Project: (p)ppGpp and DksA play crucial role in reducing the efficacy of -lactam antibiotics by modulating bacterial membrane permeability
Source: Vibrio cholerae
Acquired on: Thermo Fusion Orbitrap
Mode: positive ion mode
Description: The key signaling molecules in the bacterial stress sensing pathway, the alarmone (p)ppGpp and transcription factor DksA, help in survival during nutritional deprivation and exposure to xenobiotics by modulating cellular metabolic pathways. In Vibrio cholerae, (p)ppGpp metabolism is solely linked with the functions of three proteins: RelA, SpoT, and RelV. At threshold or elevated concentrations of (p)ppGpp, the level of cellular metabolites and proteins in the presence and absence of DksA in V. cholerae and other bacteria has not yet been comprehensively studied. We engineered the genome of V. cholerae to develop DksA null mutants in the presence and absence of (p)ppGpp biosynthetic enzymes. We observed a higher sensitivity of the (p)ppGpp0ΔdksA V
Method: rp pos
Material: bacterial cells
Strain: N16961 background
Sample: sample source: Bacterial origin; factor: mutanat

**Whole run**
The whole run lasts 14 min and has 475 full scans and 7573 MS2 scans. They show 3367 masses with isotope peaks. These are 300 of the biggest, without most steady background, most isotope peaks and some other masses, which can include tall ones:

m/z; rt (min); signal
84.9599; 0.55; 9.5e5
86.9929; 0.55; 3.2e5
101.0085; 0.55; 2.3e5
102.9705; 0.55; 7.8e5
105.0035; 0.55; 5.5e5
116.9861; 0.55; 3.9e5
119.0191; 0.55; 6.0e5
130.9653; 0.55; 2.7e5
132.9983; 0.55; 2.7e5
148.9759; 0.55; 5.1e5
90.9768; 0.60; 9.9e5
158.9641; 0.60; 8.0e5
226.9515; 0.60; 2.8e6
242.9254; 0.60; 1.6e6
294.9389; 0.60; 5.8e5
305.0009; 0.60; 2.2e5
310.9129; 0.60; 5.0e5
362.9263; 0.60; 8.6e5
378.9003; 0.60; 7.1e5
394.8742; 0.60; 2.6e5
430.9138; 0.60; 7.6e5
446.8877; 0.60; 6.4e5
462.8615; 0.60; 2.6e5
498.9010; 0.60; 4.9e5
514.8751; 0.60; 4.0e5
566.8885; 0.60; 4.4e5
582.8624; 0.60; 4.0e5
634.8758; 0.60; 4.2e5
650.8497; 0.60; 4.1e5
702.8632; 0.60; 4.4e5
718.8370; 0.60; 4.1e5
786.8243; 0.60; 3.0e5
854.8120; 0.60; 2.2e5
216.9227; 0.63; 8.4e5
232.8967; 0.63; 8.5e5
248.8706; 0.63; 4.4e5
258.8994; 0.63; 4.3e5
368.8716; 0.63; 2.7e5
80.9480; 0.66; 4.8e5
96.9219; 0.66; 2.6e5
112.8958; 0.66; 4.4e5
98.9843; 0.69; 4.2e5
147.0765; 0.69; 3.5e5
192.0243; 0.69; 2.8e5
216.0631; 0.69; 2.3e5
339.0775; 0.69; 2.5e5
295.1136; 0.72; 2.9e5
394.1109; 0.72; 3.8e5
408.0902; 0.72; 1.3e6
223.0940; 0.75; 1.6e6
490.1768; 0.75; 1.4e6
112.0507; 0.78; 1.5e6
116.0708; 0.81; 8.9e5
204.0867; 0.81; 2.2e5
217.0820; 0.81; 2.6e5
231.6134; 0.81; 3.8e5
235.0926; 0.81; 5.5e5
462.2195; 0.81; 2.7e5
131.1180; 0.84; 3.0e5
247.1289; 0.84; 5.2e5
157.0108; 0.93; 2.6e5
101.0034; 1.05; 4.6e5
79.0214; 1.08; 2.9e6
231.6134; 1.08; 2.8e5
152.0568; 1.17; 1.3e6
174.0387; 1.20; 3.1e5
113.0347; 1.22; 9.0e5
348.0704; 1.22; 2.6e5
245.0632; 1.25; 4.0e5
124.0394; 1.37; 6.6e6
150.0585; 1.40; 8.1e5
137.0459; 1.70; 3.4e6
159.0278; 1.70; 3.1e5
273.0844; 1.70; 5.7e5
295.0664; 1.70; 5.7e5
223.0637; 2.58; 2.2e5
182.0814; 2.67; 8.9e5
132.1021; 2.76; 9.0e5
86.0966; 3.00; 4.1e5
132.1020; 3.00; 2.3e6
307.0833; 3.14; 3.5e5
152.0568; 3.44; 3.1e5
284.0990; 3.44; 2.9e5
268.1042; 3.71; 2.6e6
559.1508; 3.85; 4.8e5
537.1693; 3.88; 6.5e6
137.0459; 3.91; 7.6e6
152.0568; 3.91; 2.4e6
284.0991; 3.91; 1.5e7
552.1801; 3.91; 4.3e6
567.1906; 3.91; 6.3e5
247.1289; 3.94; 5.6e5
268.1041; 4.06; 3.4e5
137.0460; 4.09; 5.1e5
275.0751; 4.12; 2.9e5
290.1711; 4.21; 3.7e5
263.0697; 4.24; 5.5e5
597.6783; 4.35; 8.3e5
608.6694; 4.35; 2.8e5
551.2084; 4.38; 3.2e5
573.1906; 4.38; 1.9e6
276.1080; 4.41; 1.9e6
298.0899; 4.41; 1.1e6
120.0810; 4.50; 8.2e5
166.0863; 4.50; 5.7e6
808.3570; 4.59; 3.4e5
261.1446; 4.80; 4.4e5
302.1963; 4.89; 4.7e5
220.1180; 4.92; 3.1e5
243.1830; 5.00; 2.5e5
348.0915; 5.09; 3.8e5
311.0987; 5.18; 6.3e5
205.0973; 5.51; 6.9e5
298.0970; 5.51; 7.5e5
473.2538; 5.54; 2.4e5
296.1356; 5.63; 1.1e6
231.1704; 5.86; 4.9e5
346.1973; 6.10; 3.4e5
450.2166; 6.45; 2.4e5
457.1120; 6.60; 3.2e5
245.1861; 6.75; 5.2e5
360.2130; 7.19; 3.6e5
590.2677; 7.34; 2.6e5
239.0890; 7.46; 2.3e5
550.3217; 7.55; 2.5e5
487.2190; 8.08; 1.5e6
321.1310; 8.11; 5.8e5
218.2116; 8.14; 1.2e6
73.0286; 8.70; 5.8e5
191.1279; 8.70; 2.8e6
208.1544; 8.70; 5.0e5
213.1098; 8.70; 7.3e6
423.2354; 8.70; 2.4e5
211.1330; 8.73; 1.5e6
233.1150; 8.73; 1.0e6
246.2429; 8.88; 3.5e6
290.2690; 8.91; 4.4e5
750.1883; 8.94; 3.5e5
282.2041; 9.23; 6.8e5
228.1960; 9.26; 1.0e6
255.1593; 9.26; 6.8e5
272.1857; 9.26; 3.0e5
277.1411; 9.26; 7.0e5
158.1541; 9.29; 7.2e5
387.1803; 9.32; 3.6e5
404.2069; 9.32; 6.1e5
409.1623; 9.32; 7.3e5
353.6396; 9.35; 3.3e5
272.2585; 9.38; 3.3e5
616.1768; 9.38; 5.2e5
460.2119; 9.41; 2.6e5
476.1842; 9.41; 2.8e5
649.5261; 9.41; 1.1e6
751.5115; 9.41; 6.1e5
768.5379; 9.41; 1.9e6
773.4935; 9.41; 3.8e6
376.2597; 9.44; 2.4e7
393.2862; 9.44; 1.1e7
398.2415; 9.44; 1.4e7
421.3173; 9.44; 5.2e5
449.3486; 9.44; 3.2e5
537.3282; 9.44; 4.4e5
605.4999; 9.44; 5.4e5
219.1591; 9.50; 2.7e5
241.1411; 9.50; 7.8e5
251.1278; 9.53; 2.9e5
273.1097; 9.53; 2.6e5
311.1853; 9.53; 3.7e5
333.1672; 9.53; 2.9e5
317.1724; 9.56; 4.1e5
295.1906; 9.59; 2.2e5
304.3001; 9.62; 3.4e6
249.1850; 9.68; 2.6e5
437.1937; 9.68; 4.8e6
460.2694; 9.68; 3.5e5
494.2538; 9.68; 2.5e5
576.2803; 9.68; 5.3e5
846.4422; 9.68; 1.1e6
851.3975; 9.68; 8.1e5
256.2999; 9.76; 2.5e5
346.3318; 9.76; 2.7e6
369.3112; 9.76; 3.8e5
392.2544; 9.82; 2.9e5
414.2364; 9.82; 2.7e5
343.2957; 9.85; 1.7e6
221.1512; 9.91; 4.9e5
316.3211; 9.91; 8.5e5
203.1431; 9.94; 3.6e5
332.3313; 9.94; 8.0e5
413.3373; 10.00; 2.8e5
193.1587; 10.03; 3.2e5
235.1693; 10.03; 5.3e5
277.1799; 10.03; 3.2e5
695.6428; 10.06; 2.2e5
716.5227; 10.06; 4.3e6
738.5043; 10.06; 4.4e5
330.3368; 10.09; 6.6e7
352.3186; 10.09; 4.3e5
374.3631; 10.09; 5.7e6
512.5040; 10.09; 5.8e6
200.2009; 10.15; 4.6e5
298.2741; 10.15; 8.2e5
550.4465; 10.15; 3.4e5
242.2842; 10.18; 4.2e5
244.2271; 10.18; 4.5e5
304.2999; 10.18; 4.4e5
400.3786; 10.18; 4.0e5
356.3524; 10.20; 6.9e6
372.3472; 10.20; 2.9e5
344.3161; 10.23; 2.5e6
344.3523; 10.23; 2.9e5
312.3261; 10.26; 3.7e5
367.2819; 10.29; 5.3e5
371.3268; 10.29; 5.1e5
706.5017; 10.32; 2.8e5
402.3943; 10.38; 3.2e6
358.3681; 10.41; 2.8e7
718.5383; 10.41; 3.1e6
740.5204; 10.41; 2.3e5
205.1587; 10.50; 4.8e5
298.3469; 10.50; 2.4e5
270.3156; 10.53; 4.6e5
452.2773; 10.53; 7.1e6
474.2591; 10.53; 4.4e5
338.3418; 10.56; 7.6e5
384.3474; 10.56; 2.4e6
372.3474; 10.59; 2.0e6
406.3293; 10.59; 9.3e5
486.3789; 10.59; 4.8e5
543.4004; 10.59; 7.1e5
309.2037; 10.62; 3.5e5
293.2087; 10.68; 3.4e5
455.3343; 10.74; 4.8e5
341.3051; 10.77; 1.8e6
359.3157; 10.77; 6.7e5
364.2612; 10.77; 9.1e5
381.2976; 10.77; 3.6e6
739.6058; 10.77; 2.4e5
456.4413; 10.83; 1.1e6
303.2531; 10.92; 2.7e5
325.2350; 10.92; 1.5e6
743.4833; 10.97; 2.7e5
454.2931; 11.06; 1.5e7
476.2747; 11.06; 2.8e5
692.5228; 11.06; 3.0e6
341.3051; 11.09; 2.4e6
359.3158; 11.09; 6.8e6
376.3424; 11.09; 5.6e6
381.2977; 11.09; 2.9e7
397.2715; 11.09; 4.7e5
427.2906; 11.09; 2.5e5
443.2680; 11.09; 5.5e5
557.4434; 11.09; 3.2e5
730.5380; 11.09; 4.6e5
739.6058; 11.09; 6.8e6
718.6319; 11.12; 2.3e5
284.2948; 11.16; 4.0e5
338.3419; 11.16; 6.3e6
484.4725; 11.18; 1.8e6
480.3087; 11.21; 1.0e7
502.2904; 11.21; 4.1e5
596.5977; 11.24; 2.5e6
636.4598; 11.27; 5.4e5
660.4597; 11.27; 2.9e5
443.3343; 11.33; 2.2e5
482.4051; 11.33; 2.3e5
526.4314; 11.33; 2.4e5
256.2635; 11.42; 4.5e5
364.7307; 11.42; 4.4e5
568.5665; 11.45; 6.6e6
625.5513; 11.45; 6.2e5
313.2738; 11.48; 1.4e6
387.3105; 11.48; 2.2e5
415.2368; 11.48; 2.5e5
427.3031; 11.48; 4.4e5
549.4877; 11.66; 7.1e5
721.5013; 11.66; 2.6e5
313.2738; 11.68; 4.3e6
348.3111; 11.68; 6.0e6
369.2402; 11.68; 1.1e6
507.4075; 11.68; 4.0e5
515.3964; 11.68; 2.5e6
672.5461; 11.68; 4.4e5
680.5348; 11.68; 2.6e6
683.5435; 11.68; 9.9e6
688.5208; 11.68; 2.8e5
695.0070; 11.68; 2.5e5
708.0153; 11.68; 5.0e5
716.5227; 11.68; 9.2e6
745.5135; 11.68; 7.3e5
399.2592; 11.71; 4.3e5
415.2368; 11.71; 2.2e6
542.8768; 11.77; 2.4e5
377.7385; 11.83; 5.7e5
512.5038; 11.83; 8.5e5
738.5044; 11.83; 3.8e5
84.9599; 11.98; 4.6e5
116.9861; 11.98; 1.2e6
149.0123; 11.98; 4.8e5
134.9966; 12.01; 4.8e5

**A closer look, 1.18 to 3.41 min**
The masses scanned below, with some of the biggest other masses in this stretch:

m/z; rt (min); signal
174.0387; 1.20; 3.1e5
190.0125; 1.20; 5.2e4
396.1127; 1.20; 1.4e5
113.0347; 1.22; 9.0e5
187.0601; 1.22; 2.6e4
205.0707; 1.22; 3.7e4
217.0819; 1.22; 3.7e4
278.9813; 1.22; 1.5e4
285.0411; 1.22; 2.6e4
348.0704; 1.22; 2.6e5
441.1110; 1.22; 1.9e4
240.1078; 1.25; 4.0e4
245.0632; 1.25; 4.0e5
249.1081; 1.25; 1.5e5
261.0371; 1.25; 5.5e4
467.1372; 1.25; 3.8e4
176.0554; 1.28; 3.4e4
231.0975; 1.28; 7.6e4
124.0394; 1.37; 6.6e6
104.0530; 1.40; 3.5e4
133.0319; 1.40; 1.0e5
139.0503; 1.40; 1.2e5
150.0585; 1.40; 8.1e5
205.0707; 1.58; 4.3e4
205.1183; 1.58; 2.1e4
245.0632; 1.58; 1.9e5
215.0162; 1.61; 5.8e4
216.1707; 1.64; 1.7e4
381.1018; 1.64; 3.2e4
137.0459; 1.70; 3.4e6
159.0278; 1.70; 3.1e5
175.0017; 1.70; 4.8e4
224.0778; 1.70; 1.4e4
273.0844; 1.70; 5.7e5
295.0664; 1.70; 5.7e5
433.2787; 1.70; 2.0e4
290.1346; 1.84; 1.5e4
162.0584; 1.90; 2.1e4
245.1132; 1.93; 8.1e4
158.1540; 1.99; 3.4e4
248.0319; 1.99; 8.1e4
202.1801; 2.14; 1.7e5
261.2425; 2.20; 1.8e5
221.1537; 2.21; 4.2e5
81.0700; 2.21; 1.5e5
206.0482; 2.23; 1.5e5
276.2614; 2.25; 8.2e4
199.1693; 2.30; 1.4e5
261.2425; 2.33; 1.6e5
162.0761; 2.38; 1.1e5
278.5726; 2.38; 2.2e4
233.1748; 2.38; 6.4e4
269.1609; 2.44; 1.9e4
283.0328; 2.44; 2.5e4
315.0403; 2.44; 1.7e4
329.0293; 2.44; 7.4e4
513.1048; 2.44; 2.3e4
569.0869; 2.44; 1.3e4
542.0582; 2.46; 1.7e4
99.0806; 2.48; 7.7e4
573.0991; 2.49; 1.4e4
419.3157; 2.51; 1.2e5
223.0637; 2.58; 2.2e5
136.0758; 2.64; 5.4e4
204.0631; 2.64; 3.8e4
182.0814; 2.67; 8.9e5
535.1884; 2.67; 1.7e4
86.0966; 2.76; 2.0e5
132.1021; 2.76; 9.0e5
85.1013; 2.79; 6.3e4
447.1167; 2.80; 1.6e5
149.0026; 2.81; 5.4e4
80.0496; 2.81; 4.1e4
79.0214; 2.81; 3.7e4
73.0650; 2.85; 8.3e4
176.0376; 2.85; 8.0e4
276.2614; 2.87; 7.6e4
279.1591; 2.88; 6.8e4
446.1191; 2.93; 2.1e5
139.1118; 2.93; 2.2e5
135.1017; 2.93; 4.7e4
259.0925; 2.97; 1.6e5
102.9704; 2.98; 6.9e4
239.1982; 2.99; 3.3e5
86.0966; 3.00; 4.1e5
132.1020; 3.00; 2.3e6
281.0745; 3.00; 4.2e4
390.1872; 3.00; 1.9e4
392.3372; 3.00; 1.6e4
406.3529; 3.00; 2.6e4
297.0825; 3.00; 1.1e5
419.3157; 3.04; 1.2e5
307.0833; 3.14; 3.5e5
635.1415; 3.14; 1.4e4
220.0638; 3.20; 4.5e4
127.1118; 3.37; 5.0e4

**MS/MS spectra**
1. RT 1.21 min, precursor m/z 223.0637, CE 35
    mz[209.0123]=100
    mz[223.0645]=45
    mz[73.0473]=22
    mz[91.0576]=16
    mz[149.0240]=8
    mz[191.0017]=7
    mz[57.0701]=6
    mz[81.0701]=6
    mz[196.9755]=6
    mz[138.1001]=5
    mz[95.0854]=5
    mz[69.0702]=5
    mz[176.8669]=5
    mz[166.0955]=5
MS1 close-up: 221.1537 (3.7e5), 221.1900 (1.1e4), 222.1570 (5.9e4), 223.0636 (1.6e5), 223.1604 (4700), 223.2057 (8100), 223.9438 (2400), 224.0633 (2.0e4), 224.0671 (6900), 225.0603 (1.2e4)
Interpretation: Reads as metal adduct ion. (p = 0.55)

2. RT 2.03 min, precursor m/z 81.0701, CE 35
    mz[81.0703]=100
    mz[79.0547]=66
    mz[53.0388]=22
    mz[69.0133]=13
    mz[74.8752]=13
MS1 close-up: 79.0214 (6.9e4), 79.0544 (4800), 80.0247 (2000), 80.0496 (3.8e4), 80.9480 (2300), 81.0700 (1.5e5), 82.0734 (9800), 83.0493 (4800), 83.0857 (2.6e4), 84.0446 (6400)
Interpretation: Composition C6H9+; not identified further.

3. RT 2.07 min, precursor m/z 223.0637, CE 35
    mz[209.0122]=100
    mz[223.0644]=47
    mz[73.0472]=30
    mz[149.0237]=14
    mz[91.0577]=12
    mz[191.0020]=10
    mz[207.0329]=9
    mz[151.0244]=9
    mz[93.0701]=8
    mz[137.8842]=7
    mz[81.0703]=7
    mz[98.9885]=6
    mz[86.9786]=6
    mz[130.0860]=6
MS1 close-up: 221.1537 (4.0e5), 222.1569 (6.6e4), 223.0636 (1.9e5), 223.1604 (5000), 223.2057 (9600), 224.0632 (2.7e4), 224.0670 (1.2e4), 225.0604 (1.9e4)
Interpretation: Reads as metal adduct ion. (p = 0.55)

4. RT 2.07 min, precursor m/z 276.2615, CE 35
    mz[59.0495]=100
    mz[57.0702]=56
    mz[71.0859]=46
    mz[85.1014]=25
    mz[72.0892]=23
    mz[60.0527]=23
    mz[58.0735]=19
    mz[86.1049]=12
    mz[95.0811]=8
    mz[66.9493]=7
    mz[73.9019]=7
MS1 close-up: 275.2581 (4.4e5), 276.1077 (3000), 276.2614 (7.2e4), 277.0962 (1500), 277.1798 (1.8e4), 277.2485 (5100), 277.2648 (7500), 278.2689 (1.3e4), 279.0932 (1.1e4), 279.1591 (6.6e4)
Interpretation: Ion C16H35O3+, likely [M+H]+ of C16H34O3; structure open. What was isolated is the M+1 isotope of that ion. (p = 0.92)

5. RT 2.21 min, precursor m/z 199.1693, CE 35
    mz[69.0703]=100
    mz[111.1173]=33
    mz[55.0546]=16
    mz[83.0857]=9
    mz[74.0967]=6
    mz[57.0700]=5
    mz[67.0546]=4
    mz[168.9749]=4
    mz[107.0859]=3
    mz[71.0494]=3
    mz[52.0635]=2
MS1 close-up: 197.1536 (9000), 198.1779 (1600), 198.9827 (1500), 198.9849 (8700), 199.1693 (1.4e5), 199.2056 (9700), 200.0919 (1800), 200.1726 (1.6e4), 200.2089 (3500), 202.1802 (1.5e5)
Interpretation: Composition C12H23O2+; not identified further. (p = 1.00).
Peak formulas, by exact mass:
55.0546: C4H7+ (loss of C8H16O2)
57.0700: C4H9+ (loss of C8H14O2)
69.0703: C5H9+ (loss of C7H14O2)
83.0857: C6H11+ (loss of C6H12O2)
111.1173: C8H15+ (loss of C4H8O2)

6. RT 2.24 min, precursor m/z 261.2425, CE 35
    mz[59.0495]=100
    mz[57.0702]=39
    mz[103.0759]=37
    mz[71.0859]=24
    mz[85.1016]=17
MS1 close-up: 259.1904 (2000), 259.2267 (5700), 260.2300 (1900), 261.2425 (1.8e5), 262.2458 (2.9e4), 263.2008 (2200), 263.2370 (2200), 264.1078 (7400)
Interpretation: Ion C15H33O3+, likely [M+H]+ of C15H32O3; structure open. (p = 0.97). Class: Organooxygen compounds.
Structure candidates for C15H32O3 [M+H]+, most likely first:
45% 1-[2-(2-methoxyethoxy)ethoxy]decane, CCCCCCCCCCOCCOCCOC
55% none of these
Peak formulas, by exact mass:
57.0702: C4H9+
59.0495: C3H7O+
71.0859: C5H11+ (loss of C10H22O3)
85.1016: C6H13+ (loss of C9H20O3)
103.0759: C5H11O2+ (loss of C10H22O)

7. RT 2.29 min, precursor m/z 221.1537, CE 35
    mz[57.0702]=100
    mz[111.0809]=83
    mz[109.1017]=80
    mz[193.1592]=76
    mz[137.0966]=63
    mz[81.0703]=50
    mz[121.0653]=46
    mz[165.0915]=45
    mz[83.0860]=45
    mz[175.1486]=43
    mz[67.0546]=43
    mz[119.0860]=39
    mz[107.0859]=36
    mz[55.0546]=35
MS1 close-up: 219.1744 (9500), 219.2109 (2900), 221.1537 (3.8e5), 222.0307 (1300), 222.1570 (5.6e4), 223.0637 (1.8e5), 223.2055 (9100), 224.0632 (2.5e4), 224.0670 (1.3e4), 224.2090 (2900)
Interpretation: Composition C14H21O2+; not identified further. (p = 1.00).
Peak formulas, by exact mass:
55.0546: C4H7+ (loss of C10H14O2)
57.0702: C4H9+ (loss of C10H12O2)
67.0546: C5H7+ (loss of C9H14O2)
81.0703: C6H9+ (loss of C8H12O2)
83.0860: C6H11+ (loss of C8H10O2)
107.0859: C8H11+ (loss of C6H10O2)
109.1017: C8H13+ (loss of C6H8O2)
111.0809: C7H11O+ (loss of C7H10O)
119.0860: C9H11+ (loss of C5H10O2)
121.0653: C8H9O+ (loss of C6H12O)
137.0966: C9H13O+ (loss of C5H8O)
165.0915: C10H13O2+ (loss of C4H8)
175.1486: C13H19+ (loss of CH2O2)
193.1592: C13H21O+ (loss of CO)

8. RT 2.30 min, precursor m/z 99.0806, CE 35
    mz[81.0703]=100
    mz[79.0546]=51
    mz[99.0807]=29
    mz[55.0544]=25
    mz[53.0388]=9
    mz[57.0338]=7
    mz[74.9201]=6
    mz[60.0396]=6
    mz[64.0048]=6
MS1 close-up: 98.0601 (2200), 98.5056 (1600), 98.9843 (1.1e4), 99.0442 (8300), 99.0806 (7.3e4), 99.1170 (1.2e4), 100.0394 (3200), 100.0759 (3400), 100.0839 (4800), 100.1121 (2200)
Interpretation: Ion C6H11O+, likely [M+H]+ of C6H10O; structure open. (p = 0.77).
Structure candidates for C6H10O [M+H]+, most likely first:
21% Cyclohexanone, O=C1CCCCC1
8% 3-methylcyclopentanone, CC1CCC(=O)C1
7% 4-hexen-3-one, CC=CC(=O)CC
64% none of these
Peak formulas, by exact mass:
53.0388: C4H5+ (loss of C2H6O)
55.0544: C4H7+ (loss of C2H4O)
57.0338: C3H5O+ (loss of C3H6)
81.0703: C6H9+ (loss of H2O)
99.0807: precursor

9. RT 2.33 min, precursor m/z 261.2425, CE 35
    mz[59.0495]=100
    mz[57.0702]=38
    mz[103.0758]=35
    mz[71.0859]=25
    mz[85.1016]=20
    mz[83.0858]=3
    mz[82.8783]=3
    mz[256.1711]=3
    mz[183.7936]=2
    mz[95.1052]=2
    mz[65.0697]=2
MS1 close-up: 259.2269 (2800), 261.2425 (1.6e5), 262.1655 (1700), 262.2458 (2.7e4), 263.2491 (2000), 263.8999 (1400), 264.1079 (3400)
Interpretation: Ion C15H33O3+, likely [M+H]+ of C15H32O3; structure open. (p = 0.97).
Structure candidates for C15H32O3 [M+H]+, most likely first:
45% 1-[2-(2-methoxyethoxy)ethoxy]decane, CCCCCCCCCCOCCOCCOC
55% none of these
Peak formulas, by exact mass:
57.0702: C4H9+
59.0495: C3H7O+
71.0859: C5H11+ (loss of C10H22O3)
85.1016: C6H13+ (loss of C9H20O3)
103.0758: C5H11O2+ (loss of C10H22O)

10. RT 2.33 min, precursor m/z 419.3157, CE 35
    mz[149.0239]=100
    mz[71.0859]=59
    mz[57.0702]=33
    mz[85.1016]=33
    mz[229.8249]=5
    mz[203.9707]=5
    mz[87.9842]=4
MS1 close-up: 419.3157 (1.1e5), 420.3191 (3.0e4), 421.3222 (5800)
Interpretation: Ion C26H43O4+; neutral C26H42O4, RDBE 6; structure open.
Peak formulas, by exact mass:
57.0702: C4H9+
71.0859: C5H11+
85.1016: C6H13+
149.0239: C8H5O3+

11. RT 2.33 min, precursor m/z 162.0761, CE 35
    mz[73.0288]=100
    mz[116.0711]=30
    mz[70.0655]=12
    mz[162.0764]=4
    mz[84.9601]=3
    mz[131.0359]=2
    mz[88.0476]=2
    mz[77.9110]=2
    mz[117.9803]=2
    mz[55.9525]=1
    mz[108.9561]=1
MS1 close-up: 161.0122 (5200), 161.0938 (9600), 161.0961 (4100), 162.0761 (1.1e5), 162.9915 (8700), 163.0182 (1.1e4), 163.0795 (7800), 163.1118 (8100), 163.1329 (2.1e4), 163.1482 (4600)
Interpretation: Composition C6H12NO4+; not identified further. (p = 0.99).
Peak formulas, by exact mass:
70.0655: C4H8N+ (loss of C2H4O4)
73.0288: C3H5O2+ (loss of C3H7NO2)
116.0711: C5H10NO2+ (loss of CH2O2)
162.0764: precursor

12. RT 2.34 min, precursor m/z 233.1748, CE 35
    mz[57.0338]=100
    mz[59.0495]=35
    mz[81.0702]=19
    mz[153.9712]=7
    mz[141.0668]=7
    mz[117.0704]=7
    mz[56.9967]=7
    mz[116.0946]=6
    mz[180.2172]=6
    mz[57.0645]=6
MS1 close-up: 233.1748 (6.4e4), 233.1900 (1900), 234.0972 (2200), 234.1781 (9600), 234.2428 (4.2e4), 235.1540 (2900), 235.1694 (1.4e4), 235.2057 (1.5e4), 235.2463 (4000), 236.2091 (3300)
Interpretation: Composition C12H25O4+; not identified further. (p = 0.98).
Structure candidates, most likely first:
5% C=CCOCC(C)OCC(C)OCC(C)O as [M+H]+
5% Tetrapropylene glycol, CC(O)COC(C)COC(C)COC(C)CO as [M+H-H2O]+
90% none of these
Peak formulas, by exact mass:
56.9967: C2HO2+
57.0338: C3H5O+ (loss of C9H20O3)
59.0495: C3H7O+ (loss of C9H18O3)
81.0702: C6H9+
117.0704: C9H9+

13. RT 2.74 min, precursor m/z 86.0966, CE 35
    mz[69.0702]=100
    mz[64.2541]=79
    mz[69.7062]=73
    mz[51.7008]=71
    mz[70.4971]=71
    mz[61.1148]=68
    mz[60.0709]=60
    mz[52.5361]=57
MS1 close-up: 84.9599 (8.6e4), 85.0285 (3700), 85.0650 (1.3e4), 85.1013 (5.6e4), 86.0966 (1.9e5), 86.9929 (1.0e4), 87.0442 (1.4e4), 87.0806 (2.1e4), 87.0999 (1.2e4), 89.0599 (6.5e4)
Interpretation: Composition C5H12N+; not identified further. May be an in-source fragment. Much of the strong signal is not assigned to this ion.

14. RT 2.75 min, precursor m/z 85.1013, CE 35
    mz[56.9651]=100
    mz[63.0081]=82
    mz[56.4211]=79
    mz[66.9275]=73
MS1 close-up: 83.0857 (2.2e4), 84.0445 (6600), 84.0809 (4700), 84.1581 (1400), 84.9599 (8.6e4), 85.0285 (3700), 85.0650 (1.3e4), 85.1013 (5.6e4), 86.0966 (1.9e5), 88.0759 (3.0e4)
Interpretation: Best ion formula, uncertain: C6H13+. Much of the strong signal is not assigned to this ion. The spectrum may be mixed.

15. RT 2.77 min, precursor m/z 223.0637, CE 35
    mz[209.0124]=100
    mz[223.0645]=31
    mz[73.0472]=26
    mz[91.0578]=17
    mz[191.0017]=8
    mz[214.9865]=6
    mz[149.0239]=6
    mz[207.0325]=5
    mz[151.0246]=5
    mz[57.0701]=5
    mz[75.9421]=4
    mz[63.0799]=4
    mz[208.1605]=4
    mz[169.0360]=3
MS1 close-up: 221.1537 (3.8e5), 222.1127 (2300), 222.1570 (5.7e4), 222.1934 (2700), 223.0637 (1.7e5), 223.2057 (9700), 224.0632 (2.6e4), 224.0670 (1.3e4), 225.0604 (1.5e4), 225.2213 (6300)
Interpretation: Reads as metal adduct ion. (p = 0.55)

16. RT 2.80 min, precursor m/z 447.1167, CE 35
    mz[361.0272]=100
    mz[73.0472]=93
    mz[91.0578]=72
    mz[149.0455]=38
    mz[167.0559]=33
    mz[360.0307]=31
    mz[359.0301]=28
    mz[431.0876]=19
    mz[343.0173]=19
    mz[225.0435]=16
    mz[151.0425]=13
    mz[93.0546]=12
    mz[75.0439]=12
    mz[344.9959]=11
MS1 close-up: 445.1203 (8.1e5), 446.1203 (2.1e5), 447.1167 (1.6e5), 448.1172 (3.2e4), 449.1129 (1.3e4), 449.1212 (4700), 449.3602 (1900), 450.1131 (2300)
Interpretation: Low-mass fragments fit 149.0455 C5H9O5+, 93.0546 C3H9O3+, 75.0439 C3H7O2+. No formula scored well. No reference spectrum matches.

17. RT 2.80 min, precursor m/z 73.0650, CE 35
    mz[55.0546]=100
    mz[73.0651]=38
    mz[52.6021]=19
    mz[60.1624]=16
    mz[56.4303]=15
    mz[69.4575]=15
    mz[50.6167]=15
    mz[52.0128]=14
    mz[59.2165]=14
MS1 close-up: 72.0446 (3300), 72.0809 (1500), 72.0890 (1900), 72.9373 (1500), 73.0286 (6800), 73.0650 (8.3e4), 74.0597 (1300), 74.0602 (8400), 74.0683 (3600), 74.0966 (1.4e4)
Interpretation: Best ion formula, uncertain: C4H9O+.

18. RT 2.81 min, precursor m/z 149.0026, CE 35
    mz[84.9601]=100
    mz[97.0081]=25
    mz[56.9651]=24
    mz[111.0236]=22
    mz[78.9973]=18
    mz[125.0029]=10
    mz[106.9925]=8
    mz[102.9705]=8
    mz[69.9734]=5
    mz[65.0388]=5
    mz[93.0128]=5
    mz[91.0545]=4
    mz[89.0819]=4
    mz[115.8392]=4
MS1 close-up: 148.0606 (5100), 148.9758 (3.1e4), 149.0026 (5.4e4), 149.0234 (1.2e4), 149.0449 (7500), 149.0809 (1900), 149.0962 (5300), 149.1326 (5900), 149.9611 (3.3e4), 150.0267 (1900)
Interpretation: Reads as calcium adduct ion (CaC5H5N2O+). (p = 0.70) The spectrum may be mixed.

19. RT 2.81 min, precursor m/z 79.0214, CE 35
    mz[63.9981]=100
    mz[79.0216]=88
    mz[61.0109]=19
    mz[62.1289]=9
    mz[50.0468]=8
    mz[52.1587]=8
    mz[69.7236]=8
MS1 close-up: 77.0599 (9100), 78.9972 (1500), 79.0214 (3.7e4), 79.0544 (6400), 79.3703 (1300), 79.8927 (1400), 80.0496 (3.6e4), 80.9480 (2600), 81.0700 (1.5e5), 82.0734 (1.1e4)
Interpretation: Ion C2H7OS+, likely [M+H]+ of C2H6OS; structure open. (p = 0.71).
Structure candidates for C2H6OS [M+H]+, most likely first:
41% Dimethyl sulfoxide, C[S+](C)[O-]
9% 2-Mercaptoethanol, OCCS
5% 1-sulfanylethanol, CC(O)S
45% none of these
Peak formulas, by exact mass:
61.0109: C2H5S+ (loss of H2O)
79.0216: precursor

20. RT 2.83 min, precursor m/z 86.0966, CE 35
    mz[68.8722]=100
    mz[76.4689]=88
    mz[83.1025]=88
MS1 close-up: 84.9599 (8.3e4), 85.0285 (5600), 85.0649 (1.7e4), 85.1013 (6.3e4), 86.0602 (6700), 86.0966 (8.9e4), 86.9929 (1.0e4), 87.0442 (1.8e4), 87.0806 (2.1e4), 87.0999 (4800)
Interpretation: Composition C5H12N+; not identified further. May be an in-source fragment. Much of the strong signal is not assigned to this ion.

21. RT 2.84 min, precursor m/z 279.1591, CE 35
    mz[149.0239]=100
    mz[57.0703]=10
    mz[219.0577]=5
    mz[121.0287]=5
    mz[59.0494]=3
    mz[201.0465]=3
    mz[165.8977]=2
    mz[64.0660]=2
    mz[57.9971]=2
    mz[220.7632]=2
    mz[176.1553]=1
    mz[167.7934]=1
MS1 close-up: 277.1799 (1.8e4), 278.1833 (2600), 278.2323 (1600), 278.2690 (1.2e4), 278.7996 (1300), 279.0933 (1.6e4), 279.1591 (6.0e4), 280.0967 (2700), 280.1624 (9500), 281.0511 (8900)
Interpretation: [M+H]+ of C16H22O4; probably Dibutyl phthalate, CCCCOC(=O)c1ccccc1C(=O)OCCCC or a near isomer. (p = 0.82). Class: Benzene and substituted derivatives.
Peak formulas, by exact mass:
57.0703: C4H9+
121.0287: C7H5O2+ (loss of C9H18O2)
149.0239: C8H5O3+ (loss of C8H18O)

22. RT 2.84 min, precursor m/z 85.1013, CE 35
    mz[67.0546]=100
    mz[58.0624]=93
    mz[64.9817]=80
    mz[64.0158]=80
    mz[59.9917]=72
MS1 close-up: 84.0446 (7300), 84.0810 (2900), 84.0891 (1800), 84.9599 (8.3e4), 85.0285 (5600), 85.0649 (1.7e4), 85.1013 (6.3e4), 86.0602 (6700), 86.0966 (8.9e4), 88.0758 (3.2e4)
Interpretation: Best ion formula, uncertain: C6H13+. Much of the strong signal is not assigned to this ion. The spectrum may be mixed.

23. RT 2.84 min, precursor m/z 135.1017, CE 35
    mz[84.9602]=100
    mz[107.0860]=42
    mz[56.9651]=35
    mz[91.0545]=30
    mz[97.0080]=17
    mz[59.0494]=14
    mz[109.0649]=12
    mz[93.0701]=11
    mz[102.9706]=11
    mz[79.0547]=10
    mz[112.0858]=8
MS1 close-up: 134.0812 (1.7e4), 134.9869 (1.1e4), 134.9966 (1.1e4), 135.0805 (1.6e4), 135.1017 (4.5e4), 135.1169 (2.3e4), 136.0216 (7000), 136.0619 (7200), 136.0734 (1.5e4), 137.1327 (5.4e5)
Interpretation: Best ion formula, uncertain: C6H15O3+. Much of the strong signal is not assigned to this ion. The spectrum may be mixed.

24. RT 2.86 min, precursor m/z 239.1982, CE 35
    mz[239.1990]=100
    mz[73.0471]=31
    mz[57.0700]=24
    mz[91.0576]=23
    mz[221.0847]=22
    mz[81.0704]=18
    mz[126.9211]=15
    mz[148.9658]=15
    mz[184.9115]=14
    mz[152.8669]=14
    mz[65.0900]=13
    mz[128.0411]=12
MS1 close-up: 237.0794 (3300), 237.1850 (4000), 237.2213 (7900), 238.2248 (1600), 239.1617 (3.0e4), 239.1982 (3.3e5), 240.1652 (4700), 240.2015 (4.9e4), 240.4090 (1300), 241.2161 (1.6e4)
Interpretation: Reads as siloxane background ion. A better scan would help confirm this. (p = 0.93)

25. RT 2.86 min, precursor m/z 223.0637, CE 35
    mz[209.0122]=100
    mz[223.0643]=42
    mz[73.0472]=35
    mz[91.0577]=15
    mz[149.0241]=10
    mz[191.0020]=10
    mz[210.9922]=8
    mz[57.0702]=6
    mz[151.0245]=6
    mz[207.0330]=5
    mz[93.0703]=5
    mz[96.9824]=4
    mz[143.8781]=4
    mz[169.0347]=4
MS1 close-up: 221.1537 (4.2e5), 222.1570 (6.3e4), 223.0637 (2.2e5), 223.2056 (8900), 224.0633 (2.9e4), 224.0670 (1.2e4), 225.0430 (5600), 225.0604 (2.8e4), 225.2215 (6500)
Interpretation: Reads as metal adduct ion. (p = 0.55)

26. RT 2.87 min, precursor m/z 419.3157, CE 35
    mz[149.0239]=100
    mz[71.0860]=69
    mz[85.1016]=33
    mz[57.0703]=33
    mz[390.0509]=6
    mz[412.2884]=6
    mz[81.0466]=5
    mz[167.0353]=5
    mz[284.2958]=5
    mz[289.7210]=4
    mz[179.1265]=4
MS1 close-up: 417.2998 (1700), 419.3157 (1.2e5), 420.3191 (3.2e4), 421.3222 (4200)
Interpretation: Candidate ion formulas, none certain: C26H43O4+, score 0.87. If right, neutral C26H42O4, [M+H]+. Assuming C26H43O4+: assigned product ions: 167.0353 C8H7O4+, 149.0239 C8H5O3+, 85.1016 C6H13+, 71.0860 C5H11+, 57.0703 C4H9+. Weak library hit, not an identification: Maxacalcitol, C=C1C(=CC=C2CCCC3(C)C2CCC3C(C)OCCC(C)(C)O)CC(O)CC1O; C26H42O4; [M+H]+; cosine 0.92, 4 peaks.

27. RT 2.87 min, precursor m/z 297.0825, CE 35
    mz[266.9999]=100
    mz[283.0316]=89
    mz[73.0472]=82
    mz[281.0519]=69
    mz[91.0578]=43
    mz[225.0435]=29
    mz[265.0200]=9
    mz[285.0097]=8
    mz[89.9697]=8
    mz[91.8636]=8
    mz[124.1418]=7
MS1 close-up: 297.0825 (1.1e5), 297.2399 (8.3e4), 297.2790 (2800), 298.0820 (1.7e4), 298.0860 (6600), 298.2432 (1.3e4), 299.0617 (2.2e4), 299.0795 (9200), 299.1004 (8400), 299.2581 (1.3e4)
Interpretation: Reads as iron adduct ion (FeC10H25O4S+). (p = 0.68)

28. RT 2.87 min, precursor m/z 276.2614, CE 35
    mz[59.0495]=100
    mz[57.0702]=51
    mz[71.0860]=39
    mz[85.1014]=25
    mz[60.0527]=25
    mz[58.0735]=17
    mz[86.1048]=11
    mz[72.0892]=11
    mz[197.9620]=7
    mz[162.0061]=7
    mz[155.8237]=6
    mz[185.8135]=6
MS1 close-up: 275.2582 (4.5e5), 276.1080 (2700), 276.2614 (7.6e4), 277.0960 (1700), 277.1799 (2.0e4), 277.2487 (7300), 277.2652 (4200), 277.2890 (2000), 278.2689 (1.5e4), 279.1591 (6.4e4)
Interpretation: Ion C16H35O3+, likely [M+H]+ of C16H34O3; structure open. What was isolated is the M+1 isotope of that ion. (p = 0.92)

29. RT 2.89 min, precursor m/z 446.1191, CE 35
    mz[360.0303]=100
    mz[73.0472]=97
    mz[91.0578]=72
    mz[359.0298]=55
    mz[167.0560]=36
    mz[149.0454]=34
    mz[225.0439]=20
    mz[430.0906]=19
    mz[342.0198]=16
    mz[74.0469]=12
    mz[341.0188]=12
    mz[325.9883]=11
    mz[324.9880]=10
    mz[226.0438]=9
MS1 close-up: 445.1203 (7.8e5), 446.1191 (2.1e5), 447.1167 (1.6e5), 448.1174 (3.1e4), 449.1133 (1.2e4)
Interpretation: Reads as siloxane background ion. (p = 0.95)

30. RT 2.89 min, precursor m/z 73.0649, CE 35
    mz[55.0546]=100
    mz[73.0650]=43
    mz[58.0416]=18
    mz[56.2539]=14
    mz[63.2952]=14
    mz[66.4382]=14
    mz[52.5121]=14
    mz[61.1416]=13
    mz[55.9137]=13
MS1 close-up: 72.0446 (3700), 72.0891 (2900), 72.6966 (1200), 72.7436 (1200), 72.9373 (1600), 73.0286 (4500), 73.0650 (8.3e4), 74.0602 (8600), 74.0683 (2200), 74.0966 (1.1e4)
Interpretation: Composition C4H9O+; not identified further. (p = 1.00).
Structure candidates for C4H8O [M+H]+, most likely first:
33% 2-methylpropanal, CC(C)C=O
12% Butanone, CCC(C)=O
9% Butanal, CCCC=O
46% none of these
Peak formulas, by exact mass:
55.0546: C4H7+ (loss of H2O)
73.0650: precursor

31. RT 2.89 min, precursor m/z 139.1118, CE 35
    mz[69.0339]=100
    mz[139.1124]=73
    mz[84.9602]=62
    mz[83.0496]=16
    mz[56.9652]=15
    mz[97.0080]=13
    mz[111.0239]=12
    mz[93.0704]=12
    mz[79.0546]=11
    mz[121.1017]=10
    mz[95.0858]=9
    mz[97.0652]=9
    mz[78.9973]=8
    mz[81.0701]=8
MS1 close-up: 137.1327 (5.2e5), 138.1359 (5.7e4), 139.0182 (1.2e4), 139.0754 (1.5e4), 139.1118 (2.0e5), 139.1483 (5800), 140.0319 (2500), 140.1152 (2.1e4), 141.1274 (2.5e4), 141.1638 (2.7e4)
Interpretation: Ion C9H15O+, likely [M+H]+ of C9H14O; structure open. (p = 0.84). Class: Organooxygen compounds.
Structure candidates for C9H14O [M+H]+, most likely first:
49% Isophorone, CC1=CC(=O)CC(C)(C)C1
9% 3,4,5-trimethylcyclohex-2-en-1-one, CC1=CC(=O)CC(C)C1C
5% 3,5-dimethylcyclohept-2-en-1-one, CC1=CC(=O)CCC(C)C1
5% 5-ethyl-3-methylcyclohex-2-en-1-one, CCC1CC(=O)C=C(C)C1
32% none of these
Peak formulas, by exact mass:
69.0339: C4H5O+ (loss of C5H10)
79.0546: C6H7+ (loss of C3H8O)
81.0701: C6H9+ (loss of C3H6O)
83.0496: C5H7O+ (loss of C4H8)
93.0704: C7H9+ (loss of C2H6O)
95.0858: C7H11+ (loss of C2H4O)
97.0652: C6H9O+ (loss of C3H6)
121.1017: C9H13+ (loss of H2O)
139.1124: precursor

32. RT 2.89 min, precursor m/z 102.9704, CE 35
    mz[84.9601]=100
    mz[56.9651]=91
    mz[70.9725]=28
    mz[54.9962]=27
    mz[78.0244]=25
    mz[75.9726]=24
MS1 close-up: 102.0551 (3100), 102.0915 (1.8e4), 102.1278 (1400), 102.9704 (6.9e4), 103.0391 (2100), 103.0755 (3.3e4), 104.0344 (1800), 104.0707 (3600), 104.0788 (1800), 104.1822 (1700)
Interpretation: Reads as inorganic or metal-containing ion. (p = 0.80)

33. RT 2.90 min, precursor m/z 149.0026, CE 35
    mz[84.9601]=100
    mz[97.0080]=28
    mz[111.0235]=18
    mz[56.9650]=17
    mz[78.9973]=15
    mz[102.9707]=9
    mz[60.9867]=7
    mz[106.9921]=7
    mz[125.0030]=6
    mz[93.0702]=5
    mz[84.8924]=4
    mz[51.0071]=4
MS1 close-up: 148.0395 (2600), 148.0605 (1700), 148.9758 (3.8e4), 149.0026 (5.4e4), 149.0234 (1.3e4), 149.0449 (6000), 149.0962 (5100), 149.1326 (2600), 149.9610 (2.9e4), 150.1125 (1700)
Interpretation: Reads as calcium adduct ion (CaC5H5N2O+). (p = 0.70) The spectrum may be mixed.

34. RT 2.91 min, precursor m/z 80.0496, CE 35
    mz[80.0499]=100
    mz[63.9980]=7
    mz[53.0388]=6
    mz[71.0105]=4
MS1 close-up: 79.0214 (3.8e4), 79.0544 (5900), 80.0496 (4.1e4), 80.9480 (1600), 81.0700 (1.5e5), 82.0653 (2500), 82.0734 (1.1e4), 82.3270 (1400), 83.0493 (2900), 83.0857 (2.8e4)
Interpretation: Best ion formula, uncertain: C5H6N+. May be an in-source fragment.

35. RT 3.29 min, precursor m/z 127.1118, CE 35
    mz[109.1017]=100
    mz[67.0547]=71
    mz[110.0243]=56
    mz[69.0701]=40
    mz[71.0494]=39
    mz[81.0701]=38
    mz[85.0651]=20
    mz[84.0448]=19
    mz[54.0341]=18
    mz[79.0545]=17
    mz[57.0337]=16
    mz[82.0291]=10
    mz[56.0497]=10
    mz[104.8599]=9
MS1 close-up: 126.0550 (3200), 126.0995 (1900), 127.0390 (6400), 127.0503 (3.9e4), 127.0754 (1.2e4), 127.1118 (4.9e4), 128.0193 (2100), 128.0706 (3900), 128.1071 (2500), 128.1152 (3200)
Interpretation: Ion C8H15O+, likely [M+H]+ of C8H14O; structure open. (p = 0.89) The spectrum may be mixed.
Peak formulas, by exact mass:
57.0337: C3H5O+ (loss of C5H10)
67.0547: C5H7+ (loss of C3H8O)
69.0701: C5H9+ (loss of C3H6O)
71.0494: C4H7O+ (loss of C4H8)
79.0545: C6H7+
81.0701: C6H9+ (loss of C2H6O)
85.0651: C5H9O+ (loss of C3H6)
109.1017: C8H13+ (loss of H2O)

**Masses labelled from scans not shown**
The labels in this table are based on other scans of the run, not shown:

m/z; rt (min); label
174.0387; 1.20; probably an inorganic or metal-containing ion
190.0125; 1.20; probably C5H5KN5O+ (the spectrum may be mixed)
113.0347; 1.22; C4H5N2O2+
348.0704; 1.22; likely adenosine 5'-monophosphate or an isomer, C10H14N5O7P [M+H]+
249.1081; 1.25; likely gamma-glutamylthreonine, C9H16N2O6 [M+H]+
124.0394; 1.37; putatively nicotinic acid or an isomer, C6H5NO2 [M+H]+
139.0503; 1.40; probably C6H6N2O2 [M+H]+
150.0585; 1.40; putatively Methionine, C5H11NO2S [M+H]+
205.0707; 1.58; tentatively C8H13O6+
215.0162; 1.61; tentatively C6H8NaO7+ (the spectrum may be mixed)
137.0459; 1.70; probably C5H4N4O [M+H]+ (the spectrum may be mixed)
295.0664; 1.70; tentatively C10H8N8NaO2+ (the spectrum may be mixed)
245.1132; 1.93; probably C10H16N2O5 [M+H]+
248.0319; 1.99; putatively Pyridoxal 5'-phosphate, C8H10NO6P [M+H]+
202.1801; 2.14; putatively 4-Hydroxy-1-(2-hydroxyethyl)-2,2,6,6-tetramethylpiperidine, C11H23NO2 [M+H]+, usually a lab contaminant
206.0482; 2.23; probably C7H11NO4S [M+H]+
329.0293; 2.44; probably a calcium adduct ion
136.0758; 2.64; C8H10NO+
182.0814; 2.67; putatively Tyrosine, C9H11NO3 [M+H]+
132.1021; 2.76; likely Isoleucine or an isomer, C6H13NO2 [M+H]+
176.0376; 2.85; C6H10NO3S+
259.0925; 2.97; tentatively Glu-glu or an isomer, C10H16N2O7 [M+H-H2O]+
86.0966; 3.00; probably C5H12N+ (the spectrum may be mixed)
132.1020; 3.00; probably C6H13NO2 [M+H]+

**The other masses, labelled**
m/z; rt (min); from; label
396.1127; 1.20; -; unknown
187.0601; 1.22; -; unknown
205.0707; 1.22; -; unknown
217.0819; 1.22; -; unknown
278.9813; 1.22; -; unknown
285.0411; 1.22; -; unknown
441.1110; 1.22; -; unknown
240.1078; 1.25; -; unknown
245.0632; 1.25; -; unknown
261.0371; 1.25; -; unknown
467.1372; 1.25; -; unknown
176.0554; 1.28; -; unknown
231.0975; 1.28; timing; probably [M+H-H2O]+ of the molecule that gives 249.1081 (likely gamma-glutamylthreonine)
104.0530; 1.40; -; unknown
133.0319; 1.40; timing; probably [M+H-NH3]+ of the molecule that gives 150.0585 (putatively Methionine)
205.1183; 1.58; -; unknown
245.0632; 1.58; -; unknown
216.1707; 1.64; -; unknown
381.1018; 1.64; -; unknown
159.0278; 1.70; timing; probably [M+Na]+ of the molecule that gives 137.0459 (C5H4N4O)
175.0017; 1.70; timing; probably [M+K]+ of the molecule that gives 137.0459 (C5H4N4O)
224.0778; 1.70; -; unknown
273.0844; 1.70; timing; probably [2M+H]+ of the molecule that gives 137.0459 (C5H4N4O)
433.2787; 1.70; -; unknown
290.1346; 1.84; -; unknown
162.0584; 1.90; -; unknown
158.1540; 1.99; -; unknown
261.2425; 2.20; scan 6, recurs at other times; probably C15H32O3 [M+H]+ (perhaps background, or a peak's tail)
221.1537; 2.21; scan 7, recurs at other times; C14H21O2+ (perhaps background, or a peak's tail)
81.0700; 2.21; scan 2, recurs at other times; probably C6H9+ (perhaps background, or a peak's tail)
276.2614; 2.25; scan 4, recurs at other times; perhaps an isotope peak of C16H35O3+ (perhaps background, or a peak's tail)
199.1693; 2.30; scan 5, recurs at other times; C12H23O2+ (perhaps background, or a peak's tail)
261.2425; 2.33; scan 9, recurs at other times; probably C15H32O3 [M+H]+ (perhaps background, or a peak's tail)
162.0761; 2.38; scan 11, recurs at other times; C6H12NO4+ (perhaps background, or a peak's tail)
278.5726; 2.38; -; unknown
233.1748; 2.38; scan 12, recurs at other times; C12H25O4+ (perhaps background, or a peak's tail)
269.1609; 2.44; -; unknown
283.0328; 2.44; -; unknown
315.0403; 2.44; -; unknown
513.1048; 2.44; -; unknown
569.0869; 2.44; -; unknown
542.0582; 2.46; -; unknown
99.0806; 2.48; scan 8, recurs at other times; probably C6H10O [M+H]+ (perhaps background, or a peak's tail)
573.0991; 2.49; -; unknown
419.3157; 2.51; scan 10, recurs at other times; C26H43O4+ (perhaps background, or a peak's tail)
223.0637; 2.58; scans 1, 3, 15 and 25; probably a metal adduct ion
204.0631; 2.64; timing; probably [M+Na]+ of the molecule that gives 182.0814 (putatively Tyrosine)
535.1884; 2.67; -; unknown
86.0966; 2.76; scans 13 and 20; probably C5H12N+ (the spectrum may be mixed)
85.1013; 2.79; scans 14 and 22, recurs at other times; tentatively C6H13+ (the spectrum may be mixed) (perhaps background, or a peak's tail)
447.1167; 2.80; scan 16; unknown
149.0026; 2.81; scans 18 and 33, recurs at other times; probably a calcium adduct ion (perhaps background, or a peak's tail)
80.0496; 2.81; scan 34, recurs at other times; tentatively C5H6N+ (perhaps background, or a peak's tail)
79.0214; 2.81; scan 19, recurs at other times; probably C2H6OS [M+H]+ (perhaps background, or a peak's tail)
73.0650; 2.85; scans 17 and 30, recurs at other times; tentatively C4H9O+ (perhaps background, or a peak's tail)
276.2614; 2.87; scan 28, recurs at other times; perhaps an isotope peak of C16H35O3+ (perhaps background, or a peak's tail)
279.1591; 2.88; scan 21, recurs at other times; likely Dibutyl phthalate or an isomer, C16H22O4 [M+H]+, usually a lab contaminant (perhaps background, or a peak's tail)
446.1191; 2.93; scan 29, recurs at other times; probably a siloxane background ion (perhaps background, or a peak's tail)
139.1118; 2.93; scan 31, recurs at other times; probably C9H14O [M+H]+ (perhaps background, or a peak's tail)
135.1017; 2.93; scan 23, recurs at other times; tentatively C6H15O3+ (the spectrum may be mixed) (perhaps background, or a peak's tail)
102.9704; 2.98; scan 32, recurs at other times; probably an inorganic or metal-containing ion (perhaps background, or a peak's tail)
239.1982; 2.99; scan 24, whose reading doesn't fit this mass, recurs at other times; unknown (perhaps background, or a peak's tail)
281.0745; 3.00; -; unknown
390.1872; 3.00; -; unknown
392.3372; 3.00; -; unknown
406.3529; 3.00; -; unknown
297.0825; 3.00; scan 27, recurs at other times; probably an iron adduct ion (perhaps background, or a peak's tail)
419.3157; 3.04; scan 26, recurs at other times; unknown (perhaps background, or a peak's tail)
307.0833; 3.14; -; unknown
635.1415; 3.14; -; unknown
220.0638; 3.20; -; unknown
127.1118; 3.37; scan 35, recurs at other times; probably C8H14O [M+H]+ (the spectrum may be mixed) (perhaps background, or a peak's tail)

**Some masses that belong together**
- At 1.25 min, 2 masses probably come from one molecule, likely gamma-glutamylthreonine (C9H16N2O6): 249.1081 [M+H]+ and 231.0975 [M+H-H2O]+.
- At 1.40 min, 2 masses probably come from one molecule, putatively Methionine (C5H11NO2S): 150.0585 [M+H]+ and 133.0319 [M+H-NH3]+.
- At 1.70 min, 4 masses probably come from one molecule, C5H4N4O: 137.0459 [M+H]+, 159.0278 [M+Na]+, 175.0017 [M+K]+ and 273.0844 [2M+H]+.
- At 2.67 min, 2 masses probably come from one molecule, putatively Tyrosine (C9H11NO3): 182.0814 [M+H]+ and 204.0631 [M+Na]+.